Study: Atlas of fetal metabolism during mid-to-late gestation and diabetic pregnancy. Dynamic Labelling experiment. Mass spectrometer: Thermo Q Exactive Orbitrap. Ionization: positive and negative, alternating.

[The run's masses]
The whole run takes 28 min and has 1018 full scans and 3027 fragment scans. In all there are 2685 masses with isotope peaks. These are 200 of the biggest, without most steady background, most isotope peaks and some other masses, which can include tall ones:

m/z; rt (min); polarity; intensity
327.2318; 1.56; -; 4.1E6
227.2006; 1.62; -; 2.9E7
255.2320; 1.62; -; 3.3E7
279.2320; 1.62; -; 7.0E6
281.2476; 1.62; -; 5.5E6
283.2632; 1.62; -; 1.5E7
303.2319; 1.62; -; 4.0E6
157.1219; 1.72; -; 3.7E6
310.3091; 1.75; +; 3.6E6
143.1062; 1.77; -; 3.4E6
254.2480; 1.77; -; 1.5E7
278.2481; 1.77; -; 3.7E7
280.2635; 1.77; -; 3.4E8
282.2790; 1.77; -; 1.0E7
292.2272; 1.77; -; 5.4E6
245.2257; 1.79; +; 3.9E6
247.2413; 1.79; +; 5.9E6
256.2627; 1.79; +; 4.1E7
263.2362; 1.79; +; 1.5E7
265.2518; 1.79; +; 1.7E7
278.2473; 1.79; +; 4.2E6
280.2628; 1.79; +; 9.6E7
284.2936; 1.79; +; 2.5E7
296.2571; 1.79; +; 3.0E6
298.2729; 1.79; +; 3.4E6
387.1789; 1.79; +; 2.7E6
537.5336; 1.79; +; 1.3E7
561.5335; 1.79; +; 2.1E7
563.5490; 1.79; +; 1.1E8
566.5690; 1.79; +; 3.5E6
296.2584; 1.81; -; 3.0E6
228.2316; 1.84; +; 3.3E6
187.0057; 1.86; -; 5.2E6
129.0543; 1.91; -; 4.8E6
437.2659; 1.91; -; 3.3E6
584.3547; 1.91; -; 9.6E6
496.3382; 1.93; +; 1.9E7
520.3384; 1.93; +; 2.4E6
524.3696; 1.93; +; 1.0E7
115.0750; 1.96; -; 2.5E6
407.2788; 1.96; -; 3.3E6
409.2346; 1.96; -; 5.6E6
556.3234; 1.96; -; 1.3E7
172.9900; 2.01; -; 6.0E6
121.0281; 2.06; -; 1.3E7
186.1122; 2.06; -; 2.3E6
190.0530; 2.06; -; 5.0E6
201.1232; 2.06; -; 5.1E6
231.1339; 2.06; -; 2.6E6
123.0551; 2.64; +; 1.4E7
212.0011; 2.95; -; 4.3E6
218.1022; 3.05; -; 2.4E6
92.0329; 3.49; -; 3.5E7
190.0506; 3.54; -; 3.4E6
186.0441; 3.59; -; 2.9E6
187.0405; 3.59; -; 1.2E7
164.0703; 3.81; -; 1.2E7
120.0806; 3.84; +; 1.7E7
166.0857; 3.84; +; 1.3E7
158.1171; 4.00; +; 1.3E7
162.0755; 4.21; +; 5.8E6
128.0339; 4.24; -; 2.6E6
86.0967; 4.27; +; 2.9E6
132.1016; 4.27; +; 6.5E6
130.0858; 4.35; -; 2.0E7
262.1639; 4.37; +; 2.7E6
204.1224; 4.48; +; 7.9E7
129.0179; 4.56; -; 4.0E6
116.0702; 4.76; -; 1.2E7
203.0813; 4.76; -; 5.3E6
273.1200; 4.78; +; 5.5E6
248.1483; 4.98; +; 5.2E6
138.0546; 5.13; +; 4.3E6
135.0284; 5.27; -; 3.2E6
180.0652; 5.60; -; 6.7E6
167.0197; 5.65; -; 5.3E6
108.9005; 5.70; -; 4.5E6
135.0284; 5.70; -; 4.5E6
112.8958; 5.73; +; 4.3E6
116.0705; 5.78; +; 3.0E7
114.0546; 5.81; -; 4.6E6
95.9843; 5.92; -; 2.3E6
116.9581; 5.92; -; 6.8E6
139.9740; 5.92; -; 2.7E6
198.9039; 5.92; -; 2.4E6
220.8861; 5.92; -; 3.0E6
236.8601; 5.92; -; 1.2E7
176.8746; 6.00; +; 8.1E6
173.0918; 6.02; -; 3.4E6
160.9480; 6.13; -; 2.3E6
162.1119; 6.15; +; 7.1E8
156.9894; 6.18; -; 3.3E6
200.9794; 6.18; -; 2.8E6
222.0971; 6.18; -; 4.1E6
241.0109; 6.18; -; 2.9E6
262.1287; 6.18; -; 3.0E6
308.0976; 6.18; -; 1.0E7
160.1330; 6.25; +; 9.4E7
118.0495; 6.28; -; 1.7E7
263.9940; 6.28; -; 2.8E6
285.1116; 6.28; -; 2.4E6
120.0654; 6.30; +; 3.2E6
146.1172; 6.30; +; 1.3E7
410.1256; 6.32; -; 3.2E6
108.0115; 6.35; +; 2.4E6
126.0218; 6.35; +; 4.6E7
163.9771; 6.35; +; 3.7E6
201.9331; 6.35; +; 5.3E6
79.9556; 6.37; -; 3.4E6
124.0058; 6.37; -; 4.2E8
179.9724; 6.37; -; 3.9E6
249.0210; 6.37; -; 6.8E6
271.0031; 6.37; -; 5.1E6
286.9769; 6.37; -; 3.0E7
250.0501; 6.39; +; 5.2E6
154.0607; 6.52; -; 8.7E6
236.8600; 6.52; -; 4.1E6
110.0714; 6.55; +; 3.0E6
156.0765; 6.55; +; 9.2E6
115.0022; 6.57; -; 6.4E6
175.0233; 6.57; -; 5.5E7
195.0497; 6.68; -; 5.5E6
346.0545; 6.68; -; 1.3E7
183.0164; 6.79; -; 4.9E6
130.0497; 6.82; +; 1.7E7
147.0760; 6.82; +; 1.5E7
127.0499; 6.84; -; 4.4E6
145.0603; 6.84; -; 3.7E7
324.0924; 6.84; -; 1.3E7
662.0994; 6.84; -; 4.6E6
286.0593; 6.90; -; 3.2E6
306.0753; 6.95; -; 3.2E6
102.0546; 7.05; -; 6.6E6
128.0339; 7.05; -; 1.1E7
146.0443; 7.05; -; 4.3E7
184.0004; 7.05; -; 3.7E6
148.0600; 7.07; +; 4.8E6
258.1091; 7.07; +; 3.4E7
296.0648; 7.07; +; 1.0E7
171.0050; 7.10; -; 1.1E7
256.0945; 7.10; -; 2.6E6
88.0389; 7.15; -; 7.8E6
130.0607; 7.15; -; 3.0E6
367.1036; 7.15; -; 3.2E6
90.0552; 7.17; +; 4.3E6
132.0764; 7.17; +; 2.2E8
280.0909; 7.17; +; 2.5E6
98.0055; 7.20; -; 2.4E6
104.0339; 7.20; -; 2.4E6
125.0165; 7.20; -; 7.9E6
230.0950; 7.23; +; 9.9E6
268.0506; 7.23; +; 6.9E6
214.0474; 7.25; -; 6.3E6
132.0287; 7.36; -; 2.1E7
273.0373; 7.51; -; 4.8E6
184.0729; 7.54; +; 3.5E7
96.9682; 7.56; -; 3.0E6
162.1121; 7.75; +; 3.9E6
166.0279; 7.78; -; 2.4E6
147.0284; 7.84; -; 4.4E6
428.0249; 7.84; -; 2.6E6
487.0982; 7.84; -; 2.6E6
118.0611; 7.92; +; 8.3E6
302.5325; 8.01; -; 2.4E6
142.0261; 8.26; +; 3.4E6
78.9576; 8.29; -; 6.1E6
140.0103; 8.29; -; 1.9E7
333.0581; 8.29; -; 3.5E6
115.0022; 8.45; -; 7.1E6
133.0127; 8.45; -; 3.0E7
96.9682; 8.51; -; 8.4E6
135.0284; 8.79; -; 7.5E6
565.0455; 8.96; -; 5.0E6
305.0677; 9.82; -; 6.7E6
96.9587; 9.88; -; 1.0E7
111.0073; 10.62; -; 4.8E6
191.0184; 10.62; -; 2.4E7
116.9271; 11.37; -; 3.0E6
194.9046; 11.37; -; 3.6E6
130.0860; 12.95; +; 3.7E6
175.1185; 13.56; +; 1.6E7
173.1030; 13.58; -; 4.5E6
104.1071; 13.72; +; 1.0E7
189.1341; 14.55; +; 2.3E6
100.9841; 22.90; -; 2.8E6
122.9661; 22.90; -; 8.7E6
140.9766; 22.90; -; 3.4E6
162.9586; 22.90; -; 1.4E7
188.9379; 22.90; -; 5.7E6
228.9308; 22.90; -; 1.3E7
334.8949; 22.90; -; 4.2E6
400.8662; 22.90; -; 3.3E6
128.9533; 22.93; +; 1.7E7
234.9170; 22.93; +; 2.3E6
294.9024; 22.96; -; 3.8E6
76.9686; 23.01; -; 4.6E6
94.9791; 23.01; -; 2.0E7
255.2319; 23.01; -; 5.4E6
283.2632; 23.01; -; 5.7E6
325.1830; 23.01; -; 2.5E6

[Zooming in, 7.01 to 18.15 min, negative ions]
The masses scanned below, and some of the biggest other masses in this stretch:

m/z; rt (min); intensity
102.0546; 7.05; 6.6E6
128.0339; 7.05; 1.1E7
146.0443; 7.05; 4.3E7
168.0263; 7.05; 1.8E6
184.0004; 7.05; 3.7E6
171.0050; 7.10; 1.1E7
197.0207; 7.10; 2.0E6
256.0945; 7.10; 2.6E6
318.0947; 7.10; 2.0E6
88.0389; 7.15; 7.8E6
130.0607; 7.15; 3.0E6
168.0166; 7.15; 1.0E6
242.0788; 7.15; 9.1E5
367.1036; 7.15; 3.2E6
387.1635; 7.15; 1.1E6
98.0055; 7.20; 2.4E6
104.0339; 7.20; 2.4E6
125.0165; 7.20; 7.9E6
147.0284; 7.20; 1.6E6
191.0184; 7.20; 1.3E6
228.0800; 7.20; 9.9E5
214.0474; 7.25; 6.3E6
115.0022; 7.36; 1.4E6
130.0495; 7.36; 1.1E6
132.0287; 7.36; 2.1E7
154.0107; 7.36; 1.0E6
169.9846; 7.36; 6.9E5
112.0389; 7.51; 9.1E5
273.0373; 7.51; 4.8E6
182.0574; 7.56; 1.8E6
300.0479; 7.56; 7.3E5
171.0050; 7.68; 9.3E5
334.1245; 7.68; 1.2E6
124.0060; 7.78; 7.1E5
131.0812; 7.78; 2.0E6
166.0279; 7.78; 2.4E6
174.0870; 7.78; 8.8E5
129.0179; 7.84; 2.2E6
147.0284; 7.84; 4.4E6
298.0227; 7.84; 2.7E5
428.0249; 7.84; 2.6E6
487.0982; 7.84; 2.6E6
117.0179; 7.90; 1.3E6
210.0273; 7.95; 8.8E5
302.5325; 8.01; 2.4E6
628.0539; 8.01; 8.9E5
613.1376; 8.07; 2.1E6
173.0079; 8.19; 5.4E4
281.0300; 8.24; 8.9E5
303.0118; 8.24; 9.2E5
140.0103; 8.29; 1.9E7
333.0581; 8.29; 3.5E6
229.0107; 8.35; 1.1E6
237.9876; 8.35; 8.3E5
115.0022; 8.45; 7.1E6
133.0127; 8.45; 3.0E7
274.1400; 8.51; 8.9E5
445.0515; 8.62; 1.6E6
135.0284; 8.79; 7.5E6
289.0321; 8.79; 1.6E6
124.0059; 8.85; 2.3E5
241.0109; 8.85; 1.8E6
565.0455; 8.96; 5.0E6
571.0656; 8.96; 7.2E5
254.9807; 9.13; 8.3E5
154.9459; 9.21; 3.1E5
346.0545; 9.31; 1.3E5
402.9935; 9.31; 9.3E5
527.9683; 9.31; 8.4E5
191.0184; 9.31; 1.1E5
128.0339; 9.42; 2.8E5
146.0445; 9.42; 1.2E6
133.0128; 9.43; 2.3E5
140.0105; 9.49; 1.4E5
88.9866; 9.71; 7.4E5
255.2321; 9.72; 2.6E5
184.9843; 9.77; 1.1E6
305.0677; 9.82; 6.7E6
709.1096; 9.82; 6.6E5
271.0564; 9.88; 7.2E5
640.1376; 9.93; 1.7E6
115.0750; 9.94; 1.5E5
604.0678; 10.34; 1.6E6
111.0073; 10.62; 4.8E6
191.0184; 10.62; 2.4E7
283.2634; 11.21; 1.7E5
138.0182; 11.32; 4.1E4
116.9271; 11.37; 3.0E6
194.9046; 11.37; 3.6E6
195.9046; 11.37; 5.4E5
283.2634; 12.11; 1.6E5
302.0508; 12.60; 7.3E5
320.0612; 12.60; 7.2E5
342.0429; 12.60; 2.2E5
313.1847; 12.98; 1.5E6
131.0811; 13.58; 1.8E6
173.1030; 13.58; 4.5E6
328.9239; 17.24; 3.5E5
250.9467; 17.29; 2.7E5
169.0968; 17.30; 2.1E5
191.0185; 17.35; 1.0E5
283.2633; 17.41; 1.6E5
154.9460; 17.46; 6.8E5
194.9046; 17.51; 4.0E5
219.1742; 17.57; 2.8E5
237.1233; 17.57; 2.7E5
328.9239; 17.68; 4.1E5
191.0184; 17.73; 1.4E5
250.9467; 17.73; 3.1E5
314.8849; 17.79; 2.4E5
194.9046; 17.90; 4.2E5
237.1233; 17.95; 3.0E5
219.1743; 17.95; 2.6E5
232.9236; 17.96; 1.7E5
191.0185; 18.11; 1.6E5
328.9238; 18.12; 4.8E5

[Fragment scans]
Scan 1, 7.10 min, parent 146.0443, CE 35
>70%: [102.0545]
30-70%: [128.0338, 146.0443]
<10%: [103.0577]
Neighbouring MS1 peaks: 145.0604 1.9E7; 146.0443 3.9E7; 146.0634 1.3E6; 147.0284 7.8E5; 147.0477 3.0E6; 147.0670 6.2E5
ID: Tentative composition C5H8NO4-. This ion alone may not settle the call.

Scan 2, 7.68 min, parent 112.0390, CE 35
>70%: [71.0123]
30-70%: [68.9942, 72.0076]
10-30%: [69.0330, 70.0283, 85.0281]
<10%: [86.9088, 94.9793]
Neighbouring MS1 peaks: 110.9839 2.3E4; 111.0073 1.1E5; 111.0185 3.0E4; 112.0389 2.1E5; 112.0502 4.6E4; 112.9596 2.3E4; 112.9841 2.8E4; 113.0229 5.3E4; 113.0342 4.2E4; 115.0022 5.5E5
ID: Precursor loses HCN to 85.0281, C2H2O to 70.0283, HNCO to 69.0330.

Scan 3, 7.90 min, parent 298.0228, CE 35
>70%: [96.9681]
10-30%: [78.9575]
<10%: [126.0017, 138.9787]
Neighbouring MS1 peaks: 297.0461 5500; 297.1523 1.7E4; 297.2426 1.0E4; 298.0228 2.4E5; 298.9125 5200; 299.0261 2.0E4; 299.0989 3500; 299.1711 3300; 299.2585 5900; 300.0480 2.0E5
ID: Likely inorganic or metal-containing ion.

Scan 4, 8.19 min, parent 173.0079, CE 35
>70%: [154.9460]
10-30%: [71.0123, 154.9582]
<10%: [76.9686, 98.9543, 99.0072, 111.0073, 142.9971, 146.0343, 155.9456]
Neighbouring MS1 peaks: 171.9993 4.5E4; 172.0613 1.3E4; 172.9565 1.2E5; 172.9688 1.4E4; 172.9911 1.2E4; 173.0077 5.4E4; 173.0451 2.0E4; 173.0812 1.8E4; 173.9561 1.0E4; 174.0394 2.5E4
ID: Composition C6H5O6-; not identified further. This scan alone may not settle the call. Some main peaks are unassigned, so the spectrum may be mixed. The spectrum may be mixed.

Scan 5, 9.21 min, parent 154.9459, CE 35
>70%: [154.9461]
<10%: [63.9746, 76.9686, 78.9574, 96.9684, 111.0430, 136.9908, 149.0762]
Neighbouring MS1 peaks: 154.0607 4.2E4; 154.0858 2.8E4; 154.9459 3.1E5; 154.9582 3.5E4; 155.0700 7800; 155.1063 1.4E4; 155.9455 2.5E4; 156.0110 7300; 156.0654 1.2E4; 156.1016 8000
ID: Likely inorganic or metal-containing ion.

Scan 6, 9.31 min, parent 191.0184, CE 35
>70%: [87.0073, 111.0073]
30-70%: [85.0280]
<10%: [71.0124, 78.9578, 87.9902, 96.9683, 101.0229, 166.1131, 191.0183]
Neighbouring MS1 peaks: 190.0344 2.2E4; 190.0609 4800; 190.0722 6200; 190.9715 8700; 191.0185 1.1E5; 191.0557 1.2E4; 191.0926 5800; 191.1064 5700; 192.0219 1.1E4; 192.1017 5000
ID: Tentative composition C6H7O7-. This scan alone may not settle the call.

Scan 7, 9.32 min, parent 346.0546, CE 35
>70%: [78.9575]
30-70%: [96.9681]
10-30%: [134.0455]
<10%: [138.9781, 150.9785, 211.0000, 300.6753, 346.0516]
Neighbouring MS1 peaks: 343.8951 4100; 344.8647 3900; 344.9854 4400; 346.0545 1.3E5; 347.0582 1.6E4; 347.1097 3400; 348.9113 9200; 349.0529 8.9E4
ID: Composition C10H13N5O7P-; not identified further. This scan alone may not settle the call. Some main peaks are unassigned, so the spectrum may be mixed.

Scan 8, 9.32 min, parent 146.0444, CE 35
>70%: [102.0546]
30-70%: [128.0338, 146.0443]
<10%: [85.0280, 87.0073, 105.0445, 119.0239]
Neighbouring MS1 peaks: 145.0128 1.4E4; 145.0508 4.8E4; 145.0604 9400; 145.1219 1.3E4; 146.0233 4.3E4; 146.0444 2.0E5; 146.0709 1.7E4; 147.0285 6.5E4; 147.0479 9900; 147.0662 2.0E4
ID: Precursor loses H2O to 128.0338, CO2 to 102.0546.

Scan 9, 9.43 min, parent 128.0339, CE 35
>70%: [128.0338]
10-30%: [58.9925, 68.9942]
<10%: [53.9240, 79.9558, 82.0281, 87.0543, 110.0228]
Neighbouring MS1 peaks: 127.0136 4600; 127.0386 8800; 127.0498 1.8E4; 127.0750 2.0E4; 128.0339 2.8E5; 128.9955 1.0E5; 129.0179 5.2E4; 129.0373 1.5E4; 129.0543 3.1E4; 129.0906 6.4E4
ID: Precursor loses H2O to 110.0228, CH2O2 to 82.0281.

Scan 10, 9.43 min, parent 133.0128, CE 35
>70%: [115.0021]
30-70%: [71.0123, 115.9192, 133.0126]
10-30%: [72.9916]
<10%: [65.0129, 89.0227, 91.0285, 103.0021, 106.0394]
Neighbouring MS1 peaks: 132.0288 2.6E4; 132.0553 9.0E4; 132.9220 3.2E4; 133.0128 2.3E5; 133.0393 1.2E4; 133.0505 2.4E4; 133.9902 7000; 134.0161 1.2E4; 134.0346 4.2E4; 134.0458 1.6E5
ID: Tentative composition C4H5O5-. This ion alone may not settle the call.

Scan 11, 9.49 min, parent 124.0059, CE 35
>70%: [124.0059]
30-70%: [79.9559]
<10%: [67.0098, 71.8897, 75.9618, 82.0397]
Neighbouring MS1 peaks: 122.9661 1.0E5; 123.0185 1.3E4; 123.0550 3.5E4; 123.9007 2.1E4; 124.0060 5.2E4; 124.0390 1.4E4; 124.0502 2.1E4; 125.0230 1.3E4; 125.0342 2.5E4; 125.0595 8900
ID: Likely inorganic or metal-containing ion. The spectrum may be mixed.

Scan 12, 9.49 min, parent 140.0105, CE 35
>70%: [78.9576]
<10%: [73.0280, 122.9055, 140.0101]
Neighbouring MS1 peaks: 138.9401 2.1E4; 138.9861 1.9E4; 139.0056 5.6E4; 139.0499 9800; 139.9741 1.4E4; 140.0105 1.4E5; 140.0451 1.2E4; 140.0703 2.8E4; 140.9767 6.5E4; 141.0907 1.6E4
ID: Composition C2H7NO4P-; not identified further. This scan alone may not settle the call. Some main peaks are unassigned, so the spectrum may be mixed.

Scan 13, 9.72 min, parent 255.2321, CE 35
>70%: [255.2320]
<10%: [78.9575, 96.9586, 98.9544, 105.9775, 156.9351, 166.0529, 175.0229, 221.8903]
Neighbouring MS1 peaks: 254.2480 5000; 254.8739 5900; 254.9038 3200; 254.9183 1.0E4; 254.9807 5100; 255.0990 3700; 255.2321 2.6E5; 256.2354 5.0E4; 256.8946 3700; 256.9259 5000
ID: Likely formula C16H32O2 ([M-H]-, ion C16H31O2-).

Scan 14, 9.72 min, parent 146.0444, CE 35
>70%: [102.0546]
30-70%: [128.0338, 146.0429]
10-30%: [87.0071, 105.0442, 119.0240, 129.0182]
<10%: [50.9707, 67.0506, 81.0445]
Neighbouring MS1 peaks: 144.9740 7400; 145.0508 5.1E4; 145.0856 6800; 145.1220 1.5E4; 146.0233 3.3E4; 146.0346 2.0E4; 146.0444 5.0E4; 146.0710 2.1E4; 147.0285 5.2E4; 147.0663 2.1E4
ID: Composition C5H8NO4-; not identified further. This scan alone may not settle the call. The spectrum may be mixed.

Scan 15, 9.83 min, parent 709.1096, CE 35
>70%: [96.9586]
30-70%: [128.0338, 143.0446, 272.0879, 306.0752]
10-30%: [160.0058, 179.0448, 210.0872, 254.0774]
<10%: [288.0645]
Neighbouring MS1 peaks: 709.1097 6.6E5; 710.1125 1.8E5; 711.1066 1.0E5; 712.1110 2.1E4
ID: Formula C38H23FN6O4S2 ([M-H]-), rings plus double bonds: 30. No structure assigned.
Peak assignments: 160.0058 = C5H3FNO4- | 96.9586 = CH2FS2-

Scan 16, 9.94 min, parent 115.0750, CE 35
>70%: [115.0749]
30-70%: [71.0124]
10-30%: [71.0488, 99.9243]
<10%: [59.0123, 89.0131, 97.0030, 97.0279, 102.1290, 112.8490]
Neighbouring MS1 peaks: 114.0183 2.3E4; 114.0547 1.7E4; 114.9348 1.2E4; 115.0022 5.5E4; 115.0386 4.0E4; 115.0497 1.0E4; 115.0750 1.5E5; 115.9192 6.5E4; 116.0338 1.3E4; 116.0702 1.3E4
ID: Precursor loses C4H8 to 59.0123.

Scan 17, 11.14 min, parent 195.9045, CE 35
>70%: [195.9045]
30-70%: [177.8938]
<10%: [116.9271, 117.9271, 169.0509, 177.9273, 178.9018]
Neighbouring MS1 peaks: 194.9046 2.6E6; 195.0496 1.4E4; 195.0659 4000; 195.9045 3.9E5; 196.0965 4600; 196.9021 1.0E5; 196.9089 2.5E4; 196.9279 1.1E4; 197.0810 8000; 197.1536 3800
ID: Likely inorganic or metal-containing ion.

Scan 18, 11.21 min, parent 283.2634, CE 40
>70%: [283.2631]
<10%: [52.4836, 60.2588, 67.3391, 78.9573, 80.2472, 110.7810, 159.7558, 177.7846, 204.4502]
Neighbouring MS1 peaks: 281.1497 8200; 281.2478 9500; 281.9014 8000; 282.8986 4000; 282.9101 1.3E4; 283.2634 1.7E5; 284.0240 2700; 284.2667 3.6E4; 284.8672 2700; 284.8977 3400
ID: Composition C18H35O2-; not identified further. This scan alone may not settle the call.

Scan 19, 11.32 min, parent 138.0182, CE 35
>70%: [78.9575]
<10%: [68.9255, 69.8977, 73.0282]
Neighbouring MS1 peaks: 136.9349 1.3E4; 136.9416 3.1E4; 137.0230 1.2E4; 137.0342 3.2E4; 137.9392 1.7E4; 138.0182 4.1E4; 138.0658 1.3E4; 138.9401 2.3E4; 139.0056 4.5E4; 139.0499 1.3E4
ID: Likely inorganic or metal-containing ion. The spectrum may be mixed.

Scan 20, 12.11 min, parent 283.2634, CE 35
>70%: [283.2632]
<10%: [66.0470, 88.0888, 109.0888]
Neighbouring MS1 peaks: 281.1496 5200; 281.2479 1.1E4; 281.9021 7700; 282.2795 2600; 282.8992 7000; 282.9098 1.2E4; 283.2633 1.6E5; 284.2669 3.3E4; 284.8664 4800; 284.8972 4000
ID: Composition C18H35O2-; not identified further.
Structure candidates for C18H36O2 [M-H]-, most likely first: stearic acid, CCCCCCCCCCCCCCCCCC(=O)O (0.44) | other (0.56)

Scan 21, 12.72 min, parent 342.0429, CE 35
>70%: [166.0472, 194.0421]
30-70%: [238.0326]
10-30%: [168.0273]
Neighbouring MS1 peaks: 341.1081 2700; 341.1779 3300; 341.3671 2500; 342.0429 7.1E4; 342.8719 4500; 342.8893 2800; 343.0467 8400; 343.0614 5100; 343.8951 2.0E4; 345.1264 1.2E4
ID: Likely formula C11H15NO10 ([M+Na-2H]-, ion C11H13NNaO10-). Likely class: Carboxylic acids and derivatives. This ion alone may not settle the call.
Peak assignments: 238.0326 = C8H9NNaO6- | 168.0273 = C5H7NNaO4-

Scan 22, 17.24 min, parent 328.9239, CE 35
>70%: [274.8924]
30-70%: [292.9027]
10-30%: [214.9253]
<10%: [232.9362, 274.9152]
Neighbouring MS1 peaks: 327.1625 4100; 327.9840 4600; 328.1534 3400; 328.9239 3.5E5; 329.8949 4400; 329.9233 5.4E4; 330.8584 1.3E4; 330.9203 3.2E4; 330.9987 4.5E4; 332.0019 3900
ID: Likely inorganic or metal-containing ion.

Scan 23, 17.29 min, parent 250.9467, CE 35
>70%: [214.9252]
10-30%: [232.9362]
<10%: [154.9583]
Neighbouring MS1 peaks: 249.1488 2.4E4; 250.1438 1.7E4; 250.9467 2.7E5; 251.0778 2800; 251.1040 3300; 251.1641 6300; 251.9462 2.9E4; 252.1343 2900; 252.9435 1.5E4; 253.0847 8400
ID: Likely inorganic or metal-containing ion.

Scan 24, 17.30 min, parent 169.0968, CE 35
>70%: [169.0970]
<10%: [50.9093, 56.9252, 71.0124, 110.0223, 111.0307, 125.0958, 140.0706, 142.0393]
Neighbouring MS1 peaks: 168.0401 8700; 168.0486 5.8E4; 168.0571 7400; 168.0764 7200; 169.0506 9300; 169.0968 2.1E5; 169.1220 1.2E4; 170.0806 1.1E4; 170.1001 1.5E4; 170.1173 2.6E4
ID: Composition C8H13N2O2-; not identified further. This scan alone may not settle the call.

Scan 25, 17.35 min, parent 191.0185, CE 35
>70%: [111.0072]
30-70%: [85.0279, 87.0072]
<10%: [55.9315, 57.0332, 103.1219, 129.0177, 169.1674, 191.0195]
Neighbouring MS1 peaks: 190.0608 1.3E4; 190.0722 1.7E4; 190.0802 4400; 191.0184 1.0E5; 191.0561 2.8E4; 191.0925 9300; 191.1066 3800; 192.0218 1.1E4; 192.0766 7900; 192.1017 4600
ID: Composition C6H7O7-; not identified further. This scan alone may not settle the call. Some main peaks are unassigned, so the spectrum may be mixed.

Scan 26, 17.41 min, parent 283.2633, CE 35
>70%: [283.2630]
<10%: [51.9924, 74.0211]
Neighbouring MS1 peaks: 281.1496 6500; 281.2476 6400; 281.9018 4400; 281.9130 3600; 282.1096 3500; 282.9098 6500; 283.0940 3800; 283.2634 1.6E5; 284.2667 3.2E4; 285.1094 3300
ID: Composition C18H35O2-; not identified further. This scan alone may not settle the call.

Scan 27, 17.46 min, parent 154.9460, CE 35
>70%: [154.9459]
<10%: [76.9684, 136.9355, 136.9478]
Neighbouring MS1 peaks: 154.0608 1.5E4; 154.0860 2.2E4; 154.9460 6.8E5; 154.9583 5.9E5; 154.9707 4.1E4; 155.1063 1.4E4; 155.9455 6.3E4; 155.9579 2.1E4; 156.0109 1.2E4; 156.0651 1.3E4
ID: Likely inorganic or metal-containing ion. This scan alone may not settle the call. The spectrum may be mixed.

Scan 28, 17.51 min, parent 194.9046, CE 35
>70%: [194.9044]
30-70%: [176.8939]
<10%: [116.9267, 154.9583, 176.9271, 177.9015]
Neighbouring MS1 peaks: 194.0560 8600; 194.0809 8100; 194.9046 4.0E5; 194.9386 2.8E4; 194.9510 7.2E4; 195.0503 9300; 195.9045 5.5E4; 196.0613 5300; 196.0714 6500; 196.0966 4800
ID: Likely inorganic or metal-containing ion.

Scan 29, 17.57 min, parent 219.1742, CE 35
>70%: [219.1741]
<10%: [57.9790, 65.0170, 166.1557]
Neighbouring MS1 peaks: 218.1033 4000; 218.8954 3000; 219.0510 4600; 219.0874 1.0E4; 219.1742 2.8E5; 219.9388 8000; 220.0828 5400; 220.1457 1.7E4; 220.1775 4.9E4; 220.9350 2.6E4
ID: Tentative composition C15H23O-.

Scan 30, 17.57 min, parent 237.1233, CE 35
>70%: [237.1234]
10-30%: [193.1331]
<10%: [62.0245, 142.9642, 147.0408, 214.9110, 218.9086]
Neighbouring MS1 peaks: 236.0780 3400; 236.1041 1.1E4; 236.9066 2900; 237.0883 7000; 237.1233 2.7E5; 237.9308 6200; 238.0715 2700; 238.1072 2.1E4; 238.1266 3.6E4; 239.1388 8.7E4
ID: Composition C12H17N2O3-; not identified further. This scan alone may not settle the call.

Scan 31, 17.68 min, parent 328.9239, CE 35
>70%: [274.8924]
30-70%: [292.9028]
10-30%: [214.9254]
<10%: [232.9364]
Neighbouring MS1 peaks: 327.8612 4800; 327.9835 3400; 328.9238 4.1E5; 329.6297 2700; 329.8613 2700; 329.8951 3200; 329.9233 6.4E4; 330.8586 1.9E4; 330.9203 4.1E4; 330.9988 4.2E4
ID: Likely inorganic or metal-containing ion.

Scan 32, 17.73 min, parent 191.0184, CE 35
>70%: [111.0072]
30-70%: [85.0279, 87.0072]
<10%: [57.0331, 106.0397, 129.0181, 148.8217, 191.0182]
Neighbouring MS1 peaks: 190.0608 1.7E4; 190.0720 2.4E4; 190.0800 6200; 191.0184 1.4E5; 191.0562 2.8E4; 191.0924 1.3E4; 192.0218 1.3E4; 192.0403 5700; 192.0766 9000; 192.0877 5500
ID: Tentative composition C6H7O7-. The call may need more than this one scan. Some main peaks are unassigned, so the spectrum may be mixed.

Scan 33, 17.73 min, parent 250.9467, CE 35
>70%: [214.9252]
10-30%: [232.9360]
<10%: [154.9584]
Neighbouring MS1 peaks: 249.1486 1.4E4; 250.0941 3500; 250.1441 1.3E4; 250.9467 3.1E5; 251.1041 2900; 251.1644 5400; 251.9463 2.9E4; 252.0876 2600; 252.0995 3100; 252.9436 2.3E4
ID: Likely inorganic or metal-containing ion.

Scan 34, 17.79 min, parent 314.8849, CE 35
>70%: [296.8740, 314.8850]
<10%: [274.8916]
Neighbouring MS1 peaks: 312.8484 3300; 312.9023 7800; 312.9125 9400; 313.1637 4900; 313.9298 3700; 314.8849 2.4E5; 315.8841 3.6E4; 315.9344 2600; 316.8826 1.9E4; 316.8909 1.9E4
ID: Likely inorganic or metal-containing ion.

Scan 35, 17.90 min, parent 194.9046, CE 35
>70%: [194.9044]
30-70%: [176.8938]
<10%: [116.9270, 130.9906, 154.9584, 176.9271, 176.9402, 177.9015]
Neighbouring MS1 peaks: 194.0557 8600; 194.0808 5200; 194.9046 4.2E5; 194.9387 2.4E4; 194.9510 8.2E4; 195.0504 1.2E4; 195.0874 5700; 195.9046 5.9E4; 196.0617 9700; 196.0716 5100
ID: Likely inorganic or metal-containing ion.

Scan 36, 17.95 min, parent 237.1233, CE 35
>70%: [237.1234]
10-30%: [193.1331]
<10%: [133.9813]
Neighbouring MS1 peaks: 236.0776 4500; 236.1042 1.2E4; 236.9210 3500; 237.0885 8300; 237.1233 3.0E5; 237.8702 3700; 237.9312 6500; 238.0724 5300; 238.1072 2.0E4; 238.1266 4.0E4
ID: Tentative composition C12H17N2O3-. This scan alone may not settle the call.

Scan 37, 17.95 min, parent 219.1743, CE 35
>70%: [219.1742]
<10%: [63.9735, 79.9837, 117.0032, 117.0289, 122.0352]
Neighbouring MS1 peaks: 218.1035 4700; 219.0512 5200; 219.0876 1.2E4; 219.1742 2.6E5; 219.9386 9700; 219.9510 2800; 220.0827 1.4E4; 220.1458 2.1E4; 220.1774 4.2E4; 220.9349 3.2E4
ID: Tentative composition C15H23O-.

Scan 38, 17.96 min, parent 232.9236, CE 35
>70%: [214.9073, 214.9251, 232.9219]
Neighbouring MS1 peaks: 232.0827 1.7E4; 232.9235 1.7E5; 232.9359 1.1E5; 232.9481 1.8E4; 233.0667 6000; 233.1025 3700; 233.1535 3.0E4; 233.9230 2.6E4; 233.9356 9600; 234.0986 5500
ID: Likely inorganic or metal-containing ion. The spectrum may be mixed.

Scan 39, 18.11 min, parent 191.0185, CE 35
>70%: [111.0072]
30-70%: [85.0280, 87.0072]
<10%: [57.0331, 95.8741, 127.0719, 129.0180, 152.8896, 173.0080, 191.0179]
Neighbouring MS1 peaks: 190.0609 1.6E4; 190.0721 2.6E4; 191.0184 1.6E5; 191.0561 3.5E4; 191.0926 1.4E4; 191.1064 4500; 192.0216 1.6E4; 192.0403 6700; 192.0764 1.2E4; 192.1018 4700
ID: Composition C6H7O7-; not identified further. This scan alone may not settle the call. Some main peaks are unassigned, so the spectrum may be mixed.

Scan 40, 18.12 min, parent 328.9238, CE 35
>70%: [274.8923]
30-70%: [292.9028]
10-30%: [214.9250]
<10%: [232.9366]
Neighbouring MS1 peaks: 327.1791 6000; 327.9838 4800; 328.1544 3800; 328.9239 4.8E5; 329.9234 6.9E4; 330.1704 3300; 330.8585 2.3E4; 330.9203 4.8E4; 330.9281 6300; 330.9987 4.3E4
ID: Likely inorganic or metal-containing ion.

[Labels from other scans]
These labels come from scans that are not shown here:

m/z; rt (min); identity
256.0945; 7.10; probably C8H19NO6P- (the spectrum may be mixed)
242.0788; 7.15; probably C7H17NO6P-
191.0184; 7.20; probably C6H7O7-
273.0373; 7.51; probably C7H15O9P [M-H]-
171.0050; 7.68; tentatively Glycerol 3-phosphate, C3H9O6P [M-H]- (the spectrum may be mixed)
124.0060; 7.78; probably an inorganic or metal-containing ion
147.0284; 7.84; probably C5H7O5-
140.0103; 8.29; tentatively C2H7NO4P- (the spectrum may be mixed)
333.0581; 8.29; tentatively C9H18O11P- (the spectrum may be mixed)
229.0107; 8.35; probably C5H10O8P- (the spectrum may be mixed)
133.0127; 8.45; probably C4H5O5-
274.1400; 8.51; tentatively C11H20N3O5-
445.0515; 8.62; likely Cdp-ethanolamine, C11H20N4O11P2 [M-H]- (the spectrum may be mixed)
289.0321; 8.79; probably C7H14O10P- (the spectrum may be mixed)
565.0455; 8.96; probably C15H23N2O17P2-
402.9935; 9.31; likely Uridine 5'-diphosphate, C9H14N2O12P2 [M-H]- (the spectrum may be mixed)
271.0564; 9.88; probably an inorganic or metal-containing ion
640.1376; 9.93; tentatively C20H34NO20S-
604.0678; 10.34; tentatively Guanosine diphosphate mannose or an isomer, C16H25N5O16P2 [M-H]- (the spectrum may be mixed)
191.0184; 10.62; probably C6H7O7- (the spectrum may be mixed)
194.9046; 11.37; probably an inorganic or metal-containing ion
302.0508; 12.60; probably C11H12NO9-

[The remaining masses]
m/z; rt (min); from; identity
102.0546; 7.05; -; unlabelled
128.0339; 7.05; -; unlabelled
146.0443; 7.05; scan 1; tentatively C5H8NO4-
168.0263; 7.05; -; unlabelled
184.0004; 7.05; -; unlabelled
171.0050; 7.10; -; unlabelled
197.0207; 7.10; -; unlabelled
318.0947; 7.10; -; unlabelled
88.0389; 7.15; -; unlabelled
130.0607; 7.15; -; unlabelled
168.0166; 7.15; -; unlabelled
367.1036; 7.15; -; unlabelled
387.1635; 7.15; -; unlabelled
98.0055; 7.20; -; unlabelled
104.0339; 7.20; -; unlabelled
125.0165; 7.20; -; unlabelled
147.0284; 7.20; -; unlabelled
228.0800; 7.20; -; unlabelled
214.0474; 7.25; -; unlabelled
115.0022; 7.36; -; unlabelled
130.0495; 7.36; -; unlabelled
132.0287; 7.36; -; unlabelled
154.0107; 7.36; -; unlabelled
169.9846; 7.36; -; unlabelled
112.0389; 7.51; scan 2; unlabelled
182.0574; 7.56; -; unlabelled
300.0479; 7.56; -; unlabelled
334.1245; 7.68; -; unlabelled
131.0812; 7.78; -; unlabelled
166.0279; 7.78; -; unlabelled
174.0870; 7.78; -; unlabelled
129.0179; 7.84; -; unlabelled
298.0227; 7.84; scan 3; probably an inorganic or metal-containing ion
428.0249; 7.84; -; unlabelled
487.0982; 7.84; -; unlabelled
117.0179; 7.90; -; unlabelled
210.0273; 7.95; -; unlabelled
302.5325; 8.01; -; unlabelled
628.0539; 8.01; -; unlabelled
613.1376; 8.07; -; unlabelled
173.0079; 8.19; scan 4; probably C6H5O6- (the spectrum may be mixed)
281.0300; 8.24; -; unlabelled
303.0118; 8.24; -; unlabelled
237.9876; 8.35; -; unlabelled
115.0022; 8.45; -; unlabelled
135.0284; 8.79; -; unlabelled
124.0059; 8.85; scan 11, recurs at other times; probably an inorganic or metal-containing ion (perhaps background, or a peak's tail)
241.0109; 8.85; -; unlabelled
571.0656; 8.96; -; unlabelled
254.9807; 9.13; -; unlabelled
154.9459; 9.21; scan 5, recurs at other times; probably an inorganic or metal-containing ion (perhaps background, or a peak's tail)
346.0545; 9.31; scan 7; probably C10H13N5O7P- (the spectrum may be mixed)
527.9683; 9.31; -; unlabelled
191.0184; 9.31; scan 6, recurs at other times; tentatively C6H7O7- (perhaps background, or a peak's tail)
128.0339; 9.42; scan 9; unlabelled
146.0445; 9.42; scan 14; probably C5H8NO4- (the spectrum may be mixed)
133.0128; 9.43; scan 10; tentatively C4H5O5-
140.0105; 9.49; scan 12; probably C2H7NO4P- (the spectrum may be mixed)
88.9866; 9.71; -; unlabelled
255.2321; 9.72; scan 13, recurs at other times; probably C16H32O2 [M-H]- (perhaps background, or a peak's tail)
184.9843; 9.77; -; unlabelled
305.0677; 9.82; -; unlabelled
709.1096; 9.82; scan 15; probably C38H23FN6O4S2 [M-H]-
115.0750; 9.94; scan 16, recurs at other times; unlabelled (perhaps background, or a peak's tail)
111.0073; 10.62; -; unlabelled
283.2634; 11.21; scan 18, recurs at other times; probably C18H35O2- (perhaps background, or a peak's tail)
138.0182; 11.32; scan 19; probably an inorganic or metal-containing ion
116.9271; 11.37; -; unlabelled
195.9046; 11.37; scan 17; probably an inorganic or metal-containing ion
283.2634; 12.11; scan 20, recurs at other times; C18H35O2- (perhaps background, or a peak's tail)
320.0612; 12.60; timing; probably [M-H]- of the molecule that gives 342.0429 (C11H15NO10)
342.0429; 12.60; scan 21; probably C11H15NO10 [M+Na-2H]-
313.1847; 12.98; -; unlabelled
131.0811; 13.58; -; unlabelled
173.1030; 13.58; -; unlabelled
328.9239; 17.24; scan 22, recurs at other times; probably an inorganic or metal-containing ion (perhaps background, or a peak's tail)
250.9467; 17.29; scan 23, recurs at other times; probably an inorganic or metal-containing ion (perhaps background, or a peak's tail)
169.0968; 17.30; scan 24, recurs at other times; probably C8H13N2O2- (perhaps background, or a peak's tail)
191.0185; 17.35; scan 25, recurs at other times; probably C6H7O7- (the spectrum may be mixed) (perhaps background, or a peak's tail)
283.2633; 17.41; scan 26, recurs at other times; probably C18H35O2- (perhaps background, or a peak's tail)
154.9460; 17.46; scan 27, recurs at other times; probably an inorganic or metal-containing ion (perhaps background, or a peak's tail)
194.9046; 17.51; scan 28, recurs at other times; probably an inorganic or metal-containing ion (perhaps background, or a peak's tail)
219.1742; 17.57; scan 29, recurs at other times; tentatively C15H23O- (perhaps background, or a peak's tail)
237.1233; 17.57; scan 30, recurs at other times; probably C12H17N2O3- (perhaps background, or a peak's tail)
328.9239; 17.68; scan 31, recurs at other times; probably an inorganic or metal-containing ion (perhaps background, or a peak's tail)
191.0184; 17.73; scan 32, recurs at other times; tentatively C6H7O7- (the spectrum may be mixed) (perhaps background, or a peak's tail)
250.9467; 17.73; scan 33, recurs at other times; probably an inorganic or metal-containing ion (perhaps background, or a peak's tail)
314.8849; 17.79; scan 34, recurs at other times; probably an inorganic or metal-containing ion (perhaps background, or a peak's tail)
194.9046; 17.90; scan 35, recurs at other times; probably an inorganic or metal-containing ion (perhaps background, or a peak's tail)
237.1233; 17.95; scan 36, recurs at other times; tentatively C12H17N2O3- (perhaps background, or a peak's tail)
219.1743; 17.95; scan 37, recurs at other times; tentatively C15H23O- (perhaps background, or a peak's tail)
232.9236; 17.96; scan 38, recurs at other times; probably an inorganic or metal-containing ion (perhaps background, or a peak's tail)
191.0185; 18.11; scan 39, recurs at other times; probably C6H7O7- (the spectrum may be mixed) (perhaps background, or a peak's tail)
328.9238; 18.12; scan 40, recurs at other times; probably an inorganic or metal-containing ion (perhaps background, or a peak's tail)

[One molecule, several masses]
- At 12.60 min, 2 masses probably come from one molecule, C11H15NO10: 342.0429 [M+Na-2H]- and 320.0612 [M-H]-.